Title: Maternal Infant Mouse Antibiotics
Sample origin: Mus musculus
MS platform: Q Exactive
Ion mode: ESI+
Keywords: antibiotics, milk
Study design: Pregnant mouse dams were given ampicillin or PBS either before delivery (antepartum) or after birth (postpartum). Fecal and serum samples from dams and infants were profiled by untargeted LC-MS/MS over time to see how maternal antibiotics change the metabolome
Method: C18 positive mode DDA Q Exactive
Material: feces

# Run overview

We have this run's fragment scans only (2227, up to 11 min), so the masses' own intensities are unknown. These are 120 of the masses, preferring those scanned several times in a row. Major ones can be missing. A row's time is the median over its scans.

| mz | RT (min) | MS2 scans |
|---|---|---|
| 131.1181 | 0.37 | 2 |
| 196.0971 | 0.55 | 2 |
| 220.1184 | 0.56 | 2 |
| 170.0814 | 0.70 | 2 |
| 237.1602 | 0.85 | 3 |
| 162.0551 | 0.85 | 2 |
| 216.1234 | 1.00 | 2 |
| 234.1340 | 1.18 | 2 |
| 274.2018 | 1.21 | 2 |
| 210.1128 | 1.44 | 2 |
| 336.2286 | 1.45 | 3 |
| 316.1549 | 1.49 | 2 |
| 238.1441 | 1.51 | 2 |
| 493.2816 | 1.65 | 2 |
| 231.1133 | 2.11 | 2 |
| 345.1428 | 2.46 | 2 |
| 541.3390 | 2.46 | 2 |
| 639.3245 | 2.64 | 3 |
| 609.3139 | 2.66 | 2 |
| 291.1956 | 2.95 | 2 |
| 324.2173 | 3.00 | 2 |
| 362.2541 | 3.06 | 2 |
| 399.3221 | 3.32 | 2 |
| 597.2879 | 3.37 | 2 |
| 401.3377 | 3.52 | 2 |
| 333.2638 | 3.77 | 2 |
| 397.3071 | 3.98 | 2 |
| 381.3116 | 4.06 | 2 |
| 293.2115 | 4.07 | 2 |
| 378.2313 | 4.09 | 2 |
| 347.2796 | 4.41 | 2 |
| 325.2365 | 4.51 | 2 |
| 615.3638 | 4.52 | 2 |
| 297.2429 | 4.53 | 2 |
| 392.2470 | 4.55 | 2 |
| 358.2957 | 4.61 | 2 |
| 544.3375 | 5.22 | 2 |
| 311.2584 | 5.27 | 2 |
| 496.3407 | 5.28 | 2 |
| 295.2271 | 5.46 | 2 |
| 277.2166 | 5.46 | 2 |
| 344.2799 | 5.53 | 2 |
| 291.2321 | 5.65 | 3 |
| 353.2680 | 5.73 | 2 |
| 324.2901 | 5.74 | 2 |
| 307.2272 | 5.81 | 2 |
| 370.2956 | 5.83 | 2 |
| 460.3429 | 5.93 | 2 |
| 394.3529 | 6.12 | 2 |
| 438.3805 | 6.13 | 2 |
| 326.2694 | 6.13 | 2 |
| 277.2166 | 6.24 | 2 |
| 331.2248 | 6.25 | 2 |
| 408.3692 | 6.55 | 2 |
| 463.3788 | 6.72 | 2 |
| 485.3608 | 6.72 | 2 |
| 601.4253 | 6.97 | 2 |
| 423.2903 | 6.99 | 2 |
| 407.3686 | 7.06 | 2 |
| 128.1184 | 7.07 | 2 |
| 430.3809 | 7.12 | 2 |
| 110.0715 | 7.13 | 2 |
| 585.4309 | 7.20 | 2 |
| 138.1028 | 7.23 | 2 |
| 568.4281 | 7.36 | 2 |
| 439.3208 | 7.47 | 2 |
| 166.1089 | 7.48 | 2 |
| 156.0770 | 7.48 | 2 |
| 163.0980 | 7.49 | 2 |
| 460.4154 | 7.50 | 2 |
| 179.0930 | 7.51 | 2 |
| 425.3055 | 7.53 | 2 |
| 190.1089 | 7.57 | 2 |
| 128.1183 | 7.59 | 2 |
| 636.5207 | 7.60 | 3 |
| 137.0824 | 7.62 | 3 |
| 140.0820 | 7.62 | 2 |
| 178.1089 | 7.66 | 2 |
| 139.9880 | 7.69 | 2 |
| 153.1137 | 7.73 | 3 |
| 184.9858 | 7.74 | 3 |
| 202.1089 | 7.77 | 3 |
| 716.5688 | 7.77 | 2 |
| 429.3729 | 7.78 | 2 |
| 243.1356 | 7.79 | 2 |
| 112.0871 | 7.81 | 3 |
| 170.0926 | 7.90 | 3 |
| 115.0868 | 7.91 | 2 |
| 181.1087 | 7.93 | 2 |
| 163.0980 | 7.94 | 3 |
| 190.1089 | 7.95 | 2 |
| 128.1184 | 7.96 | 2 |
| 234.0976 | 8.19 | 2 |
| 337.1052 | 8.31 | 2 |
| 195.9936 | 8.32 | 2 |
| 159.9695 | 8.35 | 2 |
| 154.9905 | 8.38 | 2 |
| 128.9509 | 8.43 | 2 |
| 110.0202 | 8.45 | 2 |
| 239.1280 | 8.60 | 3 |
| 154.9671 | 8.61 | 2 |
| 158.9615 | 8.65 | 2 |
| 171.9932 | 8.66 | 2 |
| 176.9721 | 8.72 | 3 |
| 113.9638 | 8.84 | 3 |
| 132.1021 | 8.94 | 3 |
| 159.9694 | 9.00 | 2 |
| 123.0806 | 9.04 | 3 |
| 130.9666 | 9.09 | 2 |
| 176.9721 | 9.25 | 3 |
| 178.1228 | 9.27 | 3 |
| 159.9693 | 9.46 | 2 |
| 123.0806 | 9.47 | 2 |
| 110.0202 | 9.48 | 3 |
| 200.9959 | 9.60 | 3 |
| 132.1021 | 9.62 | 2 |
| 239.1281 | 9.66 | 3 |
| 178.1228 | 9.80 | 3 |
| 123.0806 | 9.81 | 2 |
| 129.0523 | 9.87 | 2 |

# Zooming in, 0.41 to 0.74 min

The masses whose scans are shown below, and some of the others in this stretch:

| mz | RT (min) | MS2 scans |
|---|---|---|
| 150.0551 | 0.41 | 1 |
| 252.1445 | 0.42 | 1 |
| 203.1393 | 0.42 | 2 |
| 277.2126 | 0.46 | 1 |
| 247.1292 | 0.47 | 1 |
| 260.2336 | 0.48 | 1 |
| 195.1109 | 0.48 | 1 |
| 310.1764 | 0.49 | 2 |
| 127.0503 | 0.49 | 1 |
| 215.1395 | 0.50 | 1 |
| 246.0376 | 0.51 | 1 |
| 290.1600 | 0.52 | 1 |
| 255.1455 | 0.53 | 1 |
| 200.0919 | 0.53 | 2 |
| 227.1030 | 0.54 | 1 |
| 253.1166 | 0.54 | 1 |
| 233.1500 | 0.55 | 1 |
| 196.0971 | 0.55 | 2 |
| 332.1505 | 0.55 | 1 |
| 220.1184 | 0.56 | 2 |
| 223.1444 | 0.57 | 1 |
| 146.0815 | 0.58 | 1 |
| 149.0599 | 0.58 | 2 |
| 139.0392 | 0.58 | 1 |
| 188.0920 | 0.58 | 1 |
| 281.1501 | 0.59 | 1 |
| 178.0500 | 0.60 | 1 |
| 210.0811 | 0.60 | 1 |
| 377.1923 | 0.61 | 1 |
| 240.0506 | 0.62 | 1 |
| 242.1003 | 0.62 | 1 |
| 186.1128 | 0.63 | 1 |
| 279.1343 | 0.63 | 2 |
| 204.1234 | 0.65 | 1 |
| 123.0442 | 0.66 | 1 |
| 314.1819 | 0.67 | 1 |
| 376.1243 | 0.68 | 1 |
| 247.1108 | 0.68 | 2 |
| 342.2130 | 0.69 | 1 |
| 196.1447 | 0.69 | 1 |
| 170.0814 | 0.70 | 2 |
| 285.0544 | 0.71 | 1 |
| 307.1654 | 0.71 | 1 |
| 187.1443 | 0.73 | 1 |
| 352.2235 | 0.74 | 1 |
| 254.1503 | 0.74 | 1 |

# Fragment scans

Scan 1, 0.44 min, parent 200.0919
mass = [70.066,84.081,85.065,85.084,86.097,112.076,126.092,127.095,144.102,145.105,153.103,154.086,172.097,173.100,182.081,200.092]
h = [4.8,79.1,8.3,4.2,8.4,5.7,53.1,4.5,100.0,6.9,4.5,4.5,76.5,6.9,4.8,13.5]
Composition C9H14NO4+; not identified further. Estimated probability 0.99.
Possible structures for C9H13NO4 [M+H]+ (probability):
1-(2-oxopropanoyl)piperidine-2-carboxylic acid, CC(=O)C(=O)N1CCCCC1C(=O)O, p=0.16
not listed, p=0.84
Fragment ions:
70.066 C4H8N+ (C5H6O4 lost)
84.081 C5H10N+ (C4H4O4 lost)
85.065 C5H9O+ (C4H5NO3 lost)
86.097 C5H12N+ (C4H2O4 lost)
112.076 C6H10NO+ (C3H4O3 lost)
126.092 C7H12NO+ (C2H2O3 lost)
144.102 C7H14NO2+ (C2O2 lost)
154.086 C8H12NO2+ (CH2O2 lost)
172.097 C8H14NO3+ (CO lost)
182.081 C9H12NO3+ (H2O lost)
200.092 C9H14NO4+ (precursor)

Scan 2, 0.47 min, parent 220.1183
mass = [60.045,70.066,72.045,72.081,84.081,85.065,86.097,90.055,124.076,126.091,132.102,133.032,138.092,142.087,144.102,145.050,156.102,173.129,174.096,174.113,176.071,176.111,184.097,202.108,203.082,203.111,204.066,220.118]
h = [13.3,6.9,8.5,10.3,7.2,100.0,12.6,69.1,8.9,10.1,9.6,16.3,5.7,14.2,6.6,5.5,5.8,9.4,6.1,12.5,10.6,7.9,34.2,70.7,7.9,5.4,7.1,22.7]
C9H18NO5+; most likely C9H17NO5 as [M+H]+. No structure assigned. Estimated probability 1.00.
Possible structures for C9H17NO5 [M+H]+ (probability):
pantothenic acid, CC(C)(CO)C(O)C(=O)NCCC(=O)O, p=0.48
CC(C)(CO)C(O)C(=O)OCCC(N)=O, p=0.10
3-[(3,5-dihydroxy-3-methylpentanoyl)amino]propanoic acid, CC(O)(CCO)CC(=O)NCCC(=O)O, p=0.05
not listed, p=0.37
Fragment ions:
60.045 C2H6NO+ (C7H12O4 lost)
70.066 C4H8N+ (C5H10O5 lost)
72.045 C3H6NO+ (C6H12O4 lost)
72.081 C4H10N+ (C5H8O5 lost)
84.081 C5H10N+ (C4H8O5 lost)
85.065 C5H9O+ (C4H9NO4 lost)
86.097 C5H12N+ (C4H6O5 lost)
90.055 C3H8NO2+ (C6H10O3 lost)
124.076 C7H10NO+
126.091 C7H12NO+ (C2H6O4 lost)
132.102 C6H14NO2+ (C3H4O3 lost)
138.092 C8H12NO+
142.087 C7H12NO2+ (C2H6O3 lost)
144.102 C7H14NO2+ (C2H4O3 lost)
145.050 C6H9O4+ (C3H9NO lost)
156.102 C8H14NO2+ (CH2O2 + H2O lost)
174.113 C8H16NO3+ (CH2O2 lost)
184.097 C9H14NO3+ (2 H2O lost)
202.108 C9H16NO4+ (H2O lost)
220.118 C9H18NO5+ (precursor)

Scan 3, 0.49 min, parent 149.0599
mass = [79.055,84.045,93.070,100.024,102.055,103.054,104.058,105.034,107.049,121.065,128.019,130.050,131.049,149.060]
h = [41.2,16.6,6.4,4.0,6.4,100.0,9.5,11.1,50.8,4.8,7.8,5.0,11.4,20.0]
C9H9O2+; most likely C9H8O2 as [M+H]+. No structure assigned. Estimated probability 0.99.
Fragment ions:
79.055 C6H7+ (C3H2O2 lost)
93.070 C7H9+ (C2O2 lost)
103.054 C8H7+ (CH2O2 lost)
105.034 C7H5O+ (C2H4O lost)
107.049 C7H7O+ (C2H2O lost)
121.065 C8H9O+ (CO lost)
131.049 C9H7O+ (H2O lost)
149.060 C9H9O2+ (precursor)

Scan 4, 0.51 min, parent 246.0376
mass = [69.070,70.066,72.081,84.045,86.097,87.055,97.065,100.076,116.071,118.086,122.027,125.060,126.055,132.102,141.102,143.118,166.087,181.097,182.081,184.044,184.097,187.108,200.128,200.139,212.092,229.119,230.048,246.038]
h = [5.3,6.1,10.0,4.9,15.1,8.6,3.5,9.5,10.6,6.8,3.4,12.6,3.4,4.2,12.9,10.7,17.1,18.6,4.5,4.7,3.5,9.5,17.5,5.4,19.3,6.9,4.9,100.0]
Composition C10H9NNaO5+; not identified further. Another ion of the same compound would help confirm this.

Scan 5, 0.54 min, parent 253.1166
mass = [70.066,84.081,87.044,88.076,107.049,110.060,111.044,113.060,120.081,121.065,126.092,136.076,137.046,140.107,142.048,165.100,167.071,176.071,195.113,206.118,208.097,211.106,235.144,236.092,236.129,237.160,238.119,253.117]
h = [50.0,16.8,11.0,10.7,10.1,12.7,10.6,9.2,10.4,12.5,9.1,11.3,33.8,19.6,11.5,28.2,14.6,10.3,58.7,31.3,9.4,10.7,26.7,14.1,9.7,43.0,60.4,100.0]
Ion formula probably C10H18N2NaO4+. This scan alone may not settle the call. Estimated probability 0.69.
Fragment ions:
70.066 C4H8N+ (C6H10NNaO4 lost)
84.081 C5H10N+ (C5H8NNaO4 lost)
87.044 C4H7O2+ (C6H11N2NaO2 lost)
88.076 C4H10NO+ (C6H8NNaO3 lost)
107.049 C7H7O+
110.060 C6H8NO+ (C4H10NNaO3 lost)
111.044 C6H7O2+ (C4H11N2NaO2 lost)
113.060 C6H9O2+ (C4H9N2NaO2 lost)
120.081 C8H10N+
121.065 C8H9O+
126.092 C7H12NO+ (C3H6NNaO3 lost)
136.076 C8H10NO+
140.107 C8H14NO+ (C2H4NNaO3 lost)
142.048 C4H9NNaO3+ (C6H9NO lost)
165.100 C7H14N2NaO+ (C3H4O3 lost)
167.071 C9H11O3+
176.071 C10H10NO2+
195.113 C10H15N2O2+
211.106 C8H16N2NaO3+ (C2H2O lost)
253.117 C10H18N2NaO4+ (precursor)

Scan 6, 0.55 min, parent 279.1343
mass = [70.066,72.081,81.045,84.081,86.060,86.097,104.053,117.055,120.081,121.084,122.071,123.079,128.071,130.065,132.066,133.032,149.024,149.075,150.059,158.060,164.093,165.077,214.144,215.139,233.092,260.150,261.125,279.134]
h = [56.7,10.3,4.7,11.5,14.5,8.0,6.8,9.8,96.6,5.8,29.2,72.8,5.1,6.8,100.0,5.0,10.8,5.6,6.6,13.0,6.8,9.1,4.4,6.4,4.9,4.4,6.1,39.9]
C14H19N2O4+; most likely C14H18N2O4 as [M+H]+. No structure assigned. Estimated probability 0.89.
Possible structures for C14H18N2O4 [M+H]+ (probability):
NC(Cc1ccccc1)C(=O)N1CC(O)CC1C(=O)O, p=0.12
not listed, p=0.88
Fragment ions:
70.066 C4H8N+
72.081 C4H10N+
81.045 C4H5N2+ (C10H14O4 lost)
84.081 C5H10N+ (C9H9NO4 lost)
86.060 C4H8NO+ (C10H11NO3 lost)
86.097 C5H12N+ (C9H7NO4 lost)
117.055 C5H9O3+ (C9H10N2O lost)
120.081 C8H10N+ (C6H9NO4 lost)
128.071 C6H10NO2+ (C8H9NO2 lost)
130.065 C9H8N+ (C5H11NO4 lost)
132.066 C5H10NO3+ (C9H9NO lost)
149.024 C8H5O3+ (C6H14N2O lost)
158.060 C10H8NO+ (C4H11NO3 lost)
233.092 C12H13N2O3+ (C2H6O lost)
279.134 C14H19N2O4+ (precursor)

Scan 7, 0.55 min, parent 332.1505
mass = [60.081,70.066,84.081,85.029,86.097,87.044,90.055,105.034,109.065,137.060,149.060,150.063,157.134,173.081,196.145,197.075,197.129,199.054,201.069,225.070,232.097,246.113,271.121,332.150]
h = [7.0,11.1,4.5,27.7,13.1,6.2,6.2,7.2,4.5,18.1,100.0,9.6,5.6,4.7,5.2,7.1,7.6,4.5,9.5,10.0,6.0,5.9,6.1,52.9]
Small ions: 157.134 C8H17N2O+, 137.060 C8H9O2+, 90.055 C3H8NO2+, 87.044 C4H7O2+, 86.097 C5H12N+, 85.029 C4H5O2+, 70.066 C4H8N+, 60.081 C3H10N+. Often a marker: 85.029 (the acylcarnitine marker); isomers are possible.

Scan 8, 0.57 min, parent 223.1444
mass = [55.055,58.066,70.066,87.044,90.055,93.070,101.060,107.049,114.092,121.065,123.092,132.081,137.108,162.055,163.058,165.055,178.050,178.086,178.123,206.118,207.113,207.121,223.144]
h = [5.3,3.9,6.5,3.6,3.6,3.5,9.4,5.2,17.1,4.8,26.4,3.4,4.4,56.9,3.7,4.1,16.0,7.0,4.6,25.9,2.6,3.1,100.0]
C12H19N2O2+; most likely C12H15NO2 as [M+NH4]+. No structure assigned. Estimated probability 0.76.
Fragment ions:
55.055 C4H7+ (C8H12N2O2 lost)
58.066 C3H8N+ (C9H11NO2 lost)
70.066 C4H8N+ (C8H11NO2 lost)
87.044 C4H7O2+ (C8H12N2 lost)
90.055 C3H8NO2+ (C9H11N lost)
93.070 C7H9+ (C5H10N2O2 lost)
101.060 C5H9O2+ (C7H10N2 lost)
107.049 C7H7O+ (C5H12N2O lost)
114.092 C6H12NO+ (C6H7NO lost)
121.065 C8H9O+ (C4H10N2O lost)
123.092 C7H11N2+ (C5H8O2 lost)
132.081 C9H10N+ (C3H9NO2 lost)
137.108 C8H13N2+ (C4H6O2 lost)
178.086 C10H12NO2+ (C2H7N lost)
178.123 C11H16NO+ (CH3NO lost)
206.118 C12H16NO2+ (NH3 lost)
207.113 C11H15N2O2+ (CH4 lost)
223.144 C12H19N2O2+ (precursor)

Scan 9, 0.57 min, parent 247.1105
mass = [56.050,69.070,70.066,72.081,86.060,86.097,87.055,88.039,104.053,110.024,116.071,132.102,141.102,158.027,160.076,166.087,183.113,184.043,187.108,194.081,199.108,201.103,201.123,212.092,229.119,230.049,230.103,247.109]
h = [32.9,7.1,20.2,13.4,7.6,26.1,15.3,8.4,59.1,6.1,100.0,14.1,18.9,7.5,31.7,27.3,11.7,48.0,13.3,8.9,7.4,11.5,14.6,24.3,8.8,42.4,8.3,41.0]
Likely Methionylproline, CSCCC(N)C(=O)N1CCCC1C(=O)O or a close isomer (C10H18N2O3S, [M+H]+). Estimated probability 0.75. Likely class: Carboxylic acids and derivatives.
Fragment ions:
56.050 C3H6N+ (C7H13NO3S lost)
69.070 C5H9+ (C5H10N2O3S lost)
70.066 C4H8N+ (C6H11NO3S lost)
72.081 C4H10N+ (C6H9NO3S lost)
86.060 C4H8NO+ (C6H11NO2S lost)
86.097 C5H12N+ (C5H7NO3S lost)
87.055 C3H7N2O+ (C7H12O2S lost)
88.039 C3H6NO2+ (C7H13NOS lost)
104.053 C4H10NS+ (C6H9NO3 lost)
110.024 C5H4NO2+
116.071 C5H10NO2+ (C5H9NOS lost)
132.102 C6H14NO2+ (C4H5NOS lost)
141.102 C7H13N2O+ (C3H6O2S lost)
158.027 C6H8NO2S+ (C4H11NO lost)
160.076 C10H10NO+
166.087 C9H12NO2+
183.113 C9H15N2O2+ (CH4OS lost)
184.043 C8H10NO2S+
187.108 C8H15N2O3+ (C2H4S lost)
199.108 C9H15N2O3+ (CH4S lost)
201.123 C9H17N2O3+ (CH2S lost)
247.109 C10H19N2O3S+ (precursor)

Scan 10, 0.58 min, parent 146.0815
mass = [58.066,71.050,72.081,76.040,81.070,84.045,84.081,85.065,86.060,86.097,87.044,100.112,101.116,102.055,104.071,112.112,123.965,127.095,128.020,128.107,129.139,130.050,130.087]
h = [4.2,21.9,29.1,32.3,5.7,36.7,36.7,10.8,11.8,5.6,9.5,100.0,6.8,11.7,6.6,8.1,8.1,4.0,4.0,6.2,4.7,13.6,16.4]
C6H12NO3+; most likely C6H11NO3 as [M+H]+. No structure assigned. Estimated probability 0.96.
Possible structures for C6H11NO3 [M+H]+ (probability):
N-Isobutyrylglycine, CC(C)C(=O)NCC(=O)O, p=0.08
N-butyrylglycine, CCCC(=O)NCC(=O)O, p=0.06
not listed, p=0.86
Fragment ions:
58.066 C3H8N+ (C3H4O3 lost)
71.050 C4H7O+ (C2H5NO2 lost)
72.081 C4H10N+ (C2H2O3 lost)
76.040 C2H6NO2+ (C4H6O lost)
84.045 C4H6NO+ (C2H6O2 lost)
84.081 C5H10N+ (CH2O3 lost)
85.065 C5H9O+ (CH3NO2 lost)
86.060 C4H8NO+ (C2H4O2 lost)
87.044 C4H7O2+ (C2H5NO lost)
102.055 C4H8NO2+ (C2H4O lost)
104.071 C4H10NO2+ (C2H2O lost)
130.050 C5H8NO3+ (CH4 lost)

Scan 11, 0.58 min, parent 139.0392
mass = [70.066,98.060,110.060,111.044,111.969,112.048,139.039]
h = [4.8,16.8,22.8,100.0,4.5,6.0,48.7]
C7H7O3+; most likely C7H6O3 as [M+H]+. No structure assigned. Estimated probability 0.72.
Possible structures for C7H6O3 [M+H]+ (probability):
COC1=CC(=O)C=CC1=O, p=0.11
4-methoxycyclohexa-3,5-diene-1,2-dione, COC1=CC(=O)C(=O)C=C1, p=0.10
2,5-Dihydroxybenzaldehyde, O=Cc1cc(O)ccc1O, p=0.05
2-hydroxy-5-methylcyclohexa-2,5-diene-1,4-dione, CC1=CC(=O)C(O)=CC1=O, p=0.05
not listed, p=0.69
Fragment ions:
111.044 C6H7O2+ (CO lost)
139.039 C7H7O3+ (precursor)

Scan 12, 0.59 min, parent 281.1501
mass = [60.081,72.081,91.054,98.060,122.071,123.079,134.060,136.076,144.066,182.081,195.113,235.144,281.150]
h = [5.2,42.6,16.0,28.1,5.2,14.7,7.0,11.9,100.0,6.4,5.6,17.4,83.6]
C14H21N2O4+; most likely C14H20N2O4 as [M+H]+. No structure assigned. Estimated probability 0.82.
Possible structures for C14H20N2O4 [M+H]+ (probability):
Val-Tyr, CC(C)C(N)C(=O)NC(Cc1ccc(O)cc1)C(=O)O, p=0.23
CCCC(N)C(=O)NC(Cc1ccc(O)cc1)C(=O)O, p=0.04
not listed, p=0.73
Fragment ions:
60.081 C3H10N+
72.081 C4H10N+
91.054 C7H7+ (C7H14N2O4 lost)
98.060 C5H8NO+ (C9H13NO3 lost)
134.060 C8H8NO+ (C6H13NO3 lost)
136.076 C8H10NO+ (C6H11NO3 lost)
144.066 C6H10NO3+ (C8H11NO lost)
182.081 C9H12NO3+ (C5H9NO lost)
195.113 C10H15N2O2+ (C4H6O2 lost)
235.144 C13H19N2O2+ (CH2O2 lost)
281.150 C14H21N2O4+ (precursor)

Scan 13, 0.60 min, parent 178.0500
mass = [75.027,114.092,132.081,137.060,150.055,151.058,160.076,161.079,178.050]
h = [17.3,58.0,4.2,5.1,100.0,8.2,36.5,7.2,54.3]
C9H8NO3+; most likely C9H7NO3 as [M+H]+. No structure assigned.

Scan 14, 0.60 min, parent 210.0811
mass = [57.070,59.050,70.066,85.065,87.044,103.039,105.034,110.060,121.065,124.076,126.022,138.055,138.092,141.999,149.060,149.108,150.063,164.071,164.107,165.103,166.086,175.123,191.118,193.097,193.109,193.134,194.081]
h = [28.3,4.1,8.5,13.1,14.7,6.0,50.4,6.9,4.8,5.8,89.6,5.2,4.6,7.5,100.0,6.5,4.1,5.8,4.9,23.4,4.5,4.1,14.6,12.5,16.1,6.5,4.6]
Small ions: 165.103 C9H13N2O+, 149.108 C9H13N2+, 103.039 C4H7O3+, 87.044 C4H7O2+, 85.065 C5H9O+, 70.066 C4H8N+.

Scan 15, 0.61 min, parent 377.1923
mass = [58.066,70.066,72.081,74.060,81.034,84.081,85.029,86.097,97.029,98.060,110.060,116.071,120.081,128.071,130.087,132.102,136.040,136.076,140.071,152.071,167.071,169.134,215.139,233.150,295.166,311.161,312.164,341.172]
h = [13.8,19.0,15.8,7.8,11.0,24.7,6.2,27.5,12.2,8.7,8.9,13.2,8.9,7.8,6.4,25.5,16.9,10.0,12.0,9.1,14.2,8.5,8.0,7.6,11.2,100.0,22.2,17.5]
C16H29N2O8+; most likely C16H28N2O8 as [M+H]+. No structure assigned. This scan alone may not settle the call. Estimated probability 0.84.
Possible structures for C16H28N2O8 [M+H]+ (probability):
CC(C)C(NCC(=O)C(O)C(O)C(O)CO)C(=O)N1CCCC1C(=O)O (in silico), p=0.08
CC(C)C(NCC1(O)OC(CO)C(O)C1O)C(=O)N1CCCC1C(=O)O (in silico), p=0.04
not listed, p=0.88
Fragment ions:
58.066 C3H8N+
70.066 C4H8N+
72.081 C4H10N+
74.060 C3H8NO+
81.034 C5H5O+
84.081 C5H10N+
85.029 C4H5O2+
86.097 C5H12N+
97.029 C5H5O2+
98.060 C5H8NO+
110.060 C6H8NO+
116.071 C5H10NO2+
120.081 C8H10N+
128.071 C6H10NO2+
130.087 C6H12NO2+
132.102 C6H14NO2+
136.040 C7H6NO2+
136.076 C8H10NO+
140.071 C7H10NO2+
152.071 C8H10NO2+
167.071 C9H11O3+
169.134 C9H17N2O+
215.139 C10H19N2O3+ (C6H10O5 lost)
233.150 C10H21N2O4+ (C6H8O4 lost)
295.166 C15H23N2O4+
311.161 C15H23N2O5+
341.172 C16H25N2O6+ (2 H2O lost)

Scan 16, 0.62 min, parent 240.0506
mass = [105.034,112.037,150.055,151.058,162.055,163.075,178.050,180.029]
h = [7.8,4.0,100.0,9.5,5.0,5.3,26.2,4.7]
C10H10NO6+; most likely C10H9NO6 as [M+H]+. No structure assigned. Estimated probability 0.85.
Fragment ions:
105.034 C7H5O+ (C3H5NO5 lost)
150.055 C8H8NO2+ (C2H2O4 lost)
162.055 C9H8NO2+ (CH2O4 lost)
178.050 C9H8NO3+ (CH2O3 lost)
180.029 C8H6NO4+ (C2H4O2 lost)

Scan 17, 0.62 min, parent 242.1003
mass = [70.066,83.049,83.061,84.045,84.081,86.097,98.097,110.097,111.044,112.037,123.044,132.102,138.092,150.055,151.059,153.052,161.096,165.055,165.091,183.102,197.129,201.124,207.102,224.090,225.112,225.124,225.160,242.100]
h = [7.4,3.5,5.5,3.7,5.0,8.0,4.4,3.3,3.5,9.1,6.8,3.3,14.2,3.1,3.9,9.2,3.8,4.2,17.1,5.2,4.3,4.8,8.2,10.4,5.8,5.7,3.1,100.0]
Appears at about the same time as scan 2, and the two masses fit one molecule, C9H17NO5, as [M+H]+ there and [M+Na]+ here. So this ion is probably C9H17NNaO5+.
Fragment ions:
70.066 C4H8N+ (C5H9NaO5 lost)
83.049 C5H7O+ (C4H10NNaO4 lost)
84.045 C4H6NO+ (C5H11NaO4 lost)
84.081 C5H10N+ (C4H7NaO5 lost)
86.097 C5H12N+ (C4H5NaO5 lost)
98.097 C6H12N+ (C3H5NaO5 lost)
110.097 C7H12N+ (C2H5NaO5 lost)
111.044 C6H7O2+
112.037 C3H7NNaO2+ (C6H10O3 lost)
123.044 C7H7O2+
132.102 C6H14NO2+ (C3H3NaO3 lost)
138.092 C8H12NO+
150.055 C8H8NO2+
153.052 C6H10NaO3+ (C3H7NO2 lost)
165.055 C9H9O3+
224.090 C9H15NNaO4+ (H2O lost)
242.100 C9H17NNaO5+ (precursor)

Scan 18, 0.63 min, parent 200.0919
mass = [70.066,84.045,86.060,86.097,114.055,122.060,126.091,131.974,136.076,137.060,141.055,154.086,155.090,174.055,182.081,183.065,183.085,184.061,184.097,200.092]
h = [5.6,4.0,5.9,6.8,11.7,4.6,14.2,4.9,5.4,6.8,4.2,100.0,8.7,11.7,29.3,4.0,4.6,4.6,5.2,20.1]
Ion formula probably C9H14NO4+. Estimated probability 0.89.
Fragment ions:
70.066 C4H8N+ (C5H6O4 lost)
84.045 C4H6NO+ (C5H8O3 lost)
86.060 C4H8NO+ (C5H6O3 lost)
86.097 C5H12N+ (C4H2O4 lost)
114.055 C5H8NO2+ (C4H6O2 lost)
122.060 C7H8NO+ (C2H6O3 lost)
126.091 C7H12NO+ (C2H2O3 lost)
136.076 C8H10NO+ (CH2O2 + H2O lost)
137.060 C8H9O2+ (CH5NO2 lost)
141.055 C7H9O3+ (C2H5NO lost)
154.086 C8H12NO2+ (CH2O2 lost)
182.081 C9H12NO3+ (H2O lost)
183.065 C9H11O4+ (NH3 lost)
184.061 C8H10NO4+ (CH4 lost)
200.092 C9H14NO4+ (precursor)

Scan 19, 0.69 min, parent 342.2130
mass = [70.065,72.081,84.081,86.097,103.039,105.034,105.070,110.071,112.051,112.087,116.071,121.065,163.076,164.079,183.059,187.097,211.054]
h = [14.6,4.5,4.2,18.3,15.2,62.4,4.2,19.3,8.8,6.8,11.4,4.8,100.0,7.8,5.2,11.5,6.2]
Small ions: 116.071 C5H10NO2+, 112.087 C5H10N3+, 112.051 C4H6N3O+, 110.071 C5H8N3+, 103.039 C4H7O3+, 86.097 C5H12N+, 70.065 C4H8N+. Often a marker: 110.071 (histidine immonium), 86.097 (leucine or isoleucine immonium); isomers are possible. Candidate ion formulas, none certain: C14H32NO8+ 0.25.

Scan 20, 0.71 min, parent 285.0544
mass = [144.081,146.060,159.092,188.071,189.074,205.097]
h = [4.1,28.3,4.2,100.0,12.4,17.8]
[M+H]+ of C11H12N2O5S, probably 3-(1H-indol-3-yl)-2-(sulfoamino)propanoic acid, O=C(O)C(Cc1c[nH]c2ccccc12)NS(=O)(=O)O. Estimated probability 0.71.
Possible structures for C11H12N2O5S [M+H]+ (probability):
3-(1H-indol-3-yl)-2-(sulfoamino)propanoic acid, O=C(O)C(Cc1c[nH]c2ccccc12)NS(=O)(=O)O, p=0.71
not listed, p=0.29
Fragment ions:
144.081 C10H10N+ (CH3NO5S lost)
146.060 C9H8NO+ (C2H5NO4S lost)
159.092 C10H11N2+ tryptophan immonium
188.071 C11H10NO2+ (piece *C(Cc1c[nH]c2ccccc12)C(=O)O)
205.097 C11H13N2O2+ (piece *NC(Cc1c[nH]c2ccccc12)C(=O)O)

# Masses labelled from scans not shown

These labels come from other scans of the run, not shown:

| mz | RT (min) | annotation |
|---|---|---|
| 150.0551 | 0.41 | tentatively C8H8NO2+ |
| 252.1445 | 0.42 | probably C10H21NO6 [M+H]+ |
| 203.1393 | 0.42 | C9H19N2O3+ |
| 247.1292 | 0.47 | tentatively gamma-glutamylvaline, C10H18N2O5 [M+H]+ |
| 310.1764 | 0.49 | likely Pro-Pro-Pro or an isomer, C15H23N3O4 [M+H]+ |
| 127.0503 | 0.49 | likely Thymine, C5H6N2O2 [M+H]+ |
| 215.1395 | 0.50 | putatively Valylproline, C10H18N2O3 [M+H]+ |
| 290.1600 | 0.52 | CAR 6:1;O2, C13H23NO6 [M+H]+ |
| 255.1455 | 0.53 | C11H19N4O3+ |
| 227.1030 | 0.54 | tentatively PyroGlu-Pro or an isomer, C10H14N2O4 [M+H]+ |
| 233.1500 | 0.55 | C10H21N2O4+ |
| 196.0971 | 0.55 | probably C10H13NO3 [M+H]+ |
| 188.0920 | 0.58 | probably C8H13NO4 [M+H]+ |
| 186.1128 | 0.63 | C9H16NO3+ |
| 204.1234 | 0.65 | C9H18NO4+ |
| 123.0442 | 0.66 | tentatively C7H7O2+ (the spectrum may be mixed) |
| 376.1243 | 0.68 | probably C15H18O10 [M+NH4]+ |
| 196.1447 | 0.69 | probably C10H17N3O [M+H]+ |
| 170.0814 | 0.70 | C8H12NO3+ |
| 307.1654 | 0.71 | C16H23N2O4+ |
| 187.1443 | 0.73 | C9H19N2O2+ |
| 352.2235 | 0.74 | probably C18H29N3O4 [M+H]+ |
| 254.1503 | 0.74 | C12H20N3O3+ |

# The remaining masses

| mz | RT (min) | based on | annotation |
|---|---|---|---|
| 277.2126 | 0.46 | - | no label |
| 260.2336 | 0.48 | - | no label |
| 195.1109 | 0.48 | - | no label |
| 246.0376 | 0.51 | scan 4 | probably C10H9NNaO5+ |
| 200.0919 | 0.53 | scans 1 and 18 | C9H14NO4+ |
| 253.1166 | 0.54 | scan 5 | tentatively C10H18N2NaO4+ |
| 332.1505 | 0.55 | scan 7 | no label |
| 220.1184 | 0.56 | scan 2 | probably C9H17NO5 [M+H]+ |
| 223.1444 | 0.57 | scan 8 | probably C12H15NO2 [M+NH4]+ |
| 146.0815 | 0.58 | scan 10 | probably C6H11NO3 [M+H]+ |
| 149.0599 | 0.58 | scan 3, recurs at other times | probably C9H8O2 [M+H]+ (perhaps background, or a peak's tail) |
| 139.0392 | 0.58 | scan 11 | probably C7H6O3 [M+H]+ |
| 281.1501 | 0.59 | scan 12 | probably C14H20N2O4 [M+H]+ |
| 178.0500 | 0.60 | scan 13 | probably C9H7NO3 [M+H]+ |
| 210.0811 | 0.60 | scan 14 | no label |
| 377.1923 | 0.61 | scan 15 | probably C16H28N2O8 [M+H]+ |
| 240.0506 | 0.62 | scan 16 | probably C10H9NO6 [M+H]+ |
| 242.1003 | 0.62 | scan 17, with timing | probably [M+Na]+ of the molecule that gives 220.1184 (C9H17NO5) |
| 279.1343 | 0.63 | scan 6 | probably C14H18N2O4 [M+H]+ |
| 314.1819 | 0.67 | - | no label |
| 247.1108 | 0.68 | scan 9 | likely Methionylproline or an isomer, C10H18N2O3S [M+H]+ |
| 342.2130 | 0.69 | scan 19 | no label |
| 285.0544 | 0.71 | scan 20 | likely 3-(1H-indol-3-yl)-2-(sulfoamino)propanoic acid, C11H12N2O5S [M+H]+ |

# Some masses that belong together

- At 0.56 min, 2 masses probably come from one molecule, C9H17NO5: 220.1184 [M+H]+ and 242.1003 [M+Na]+.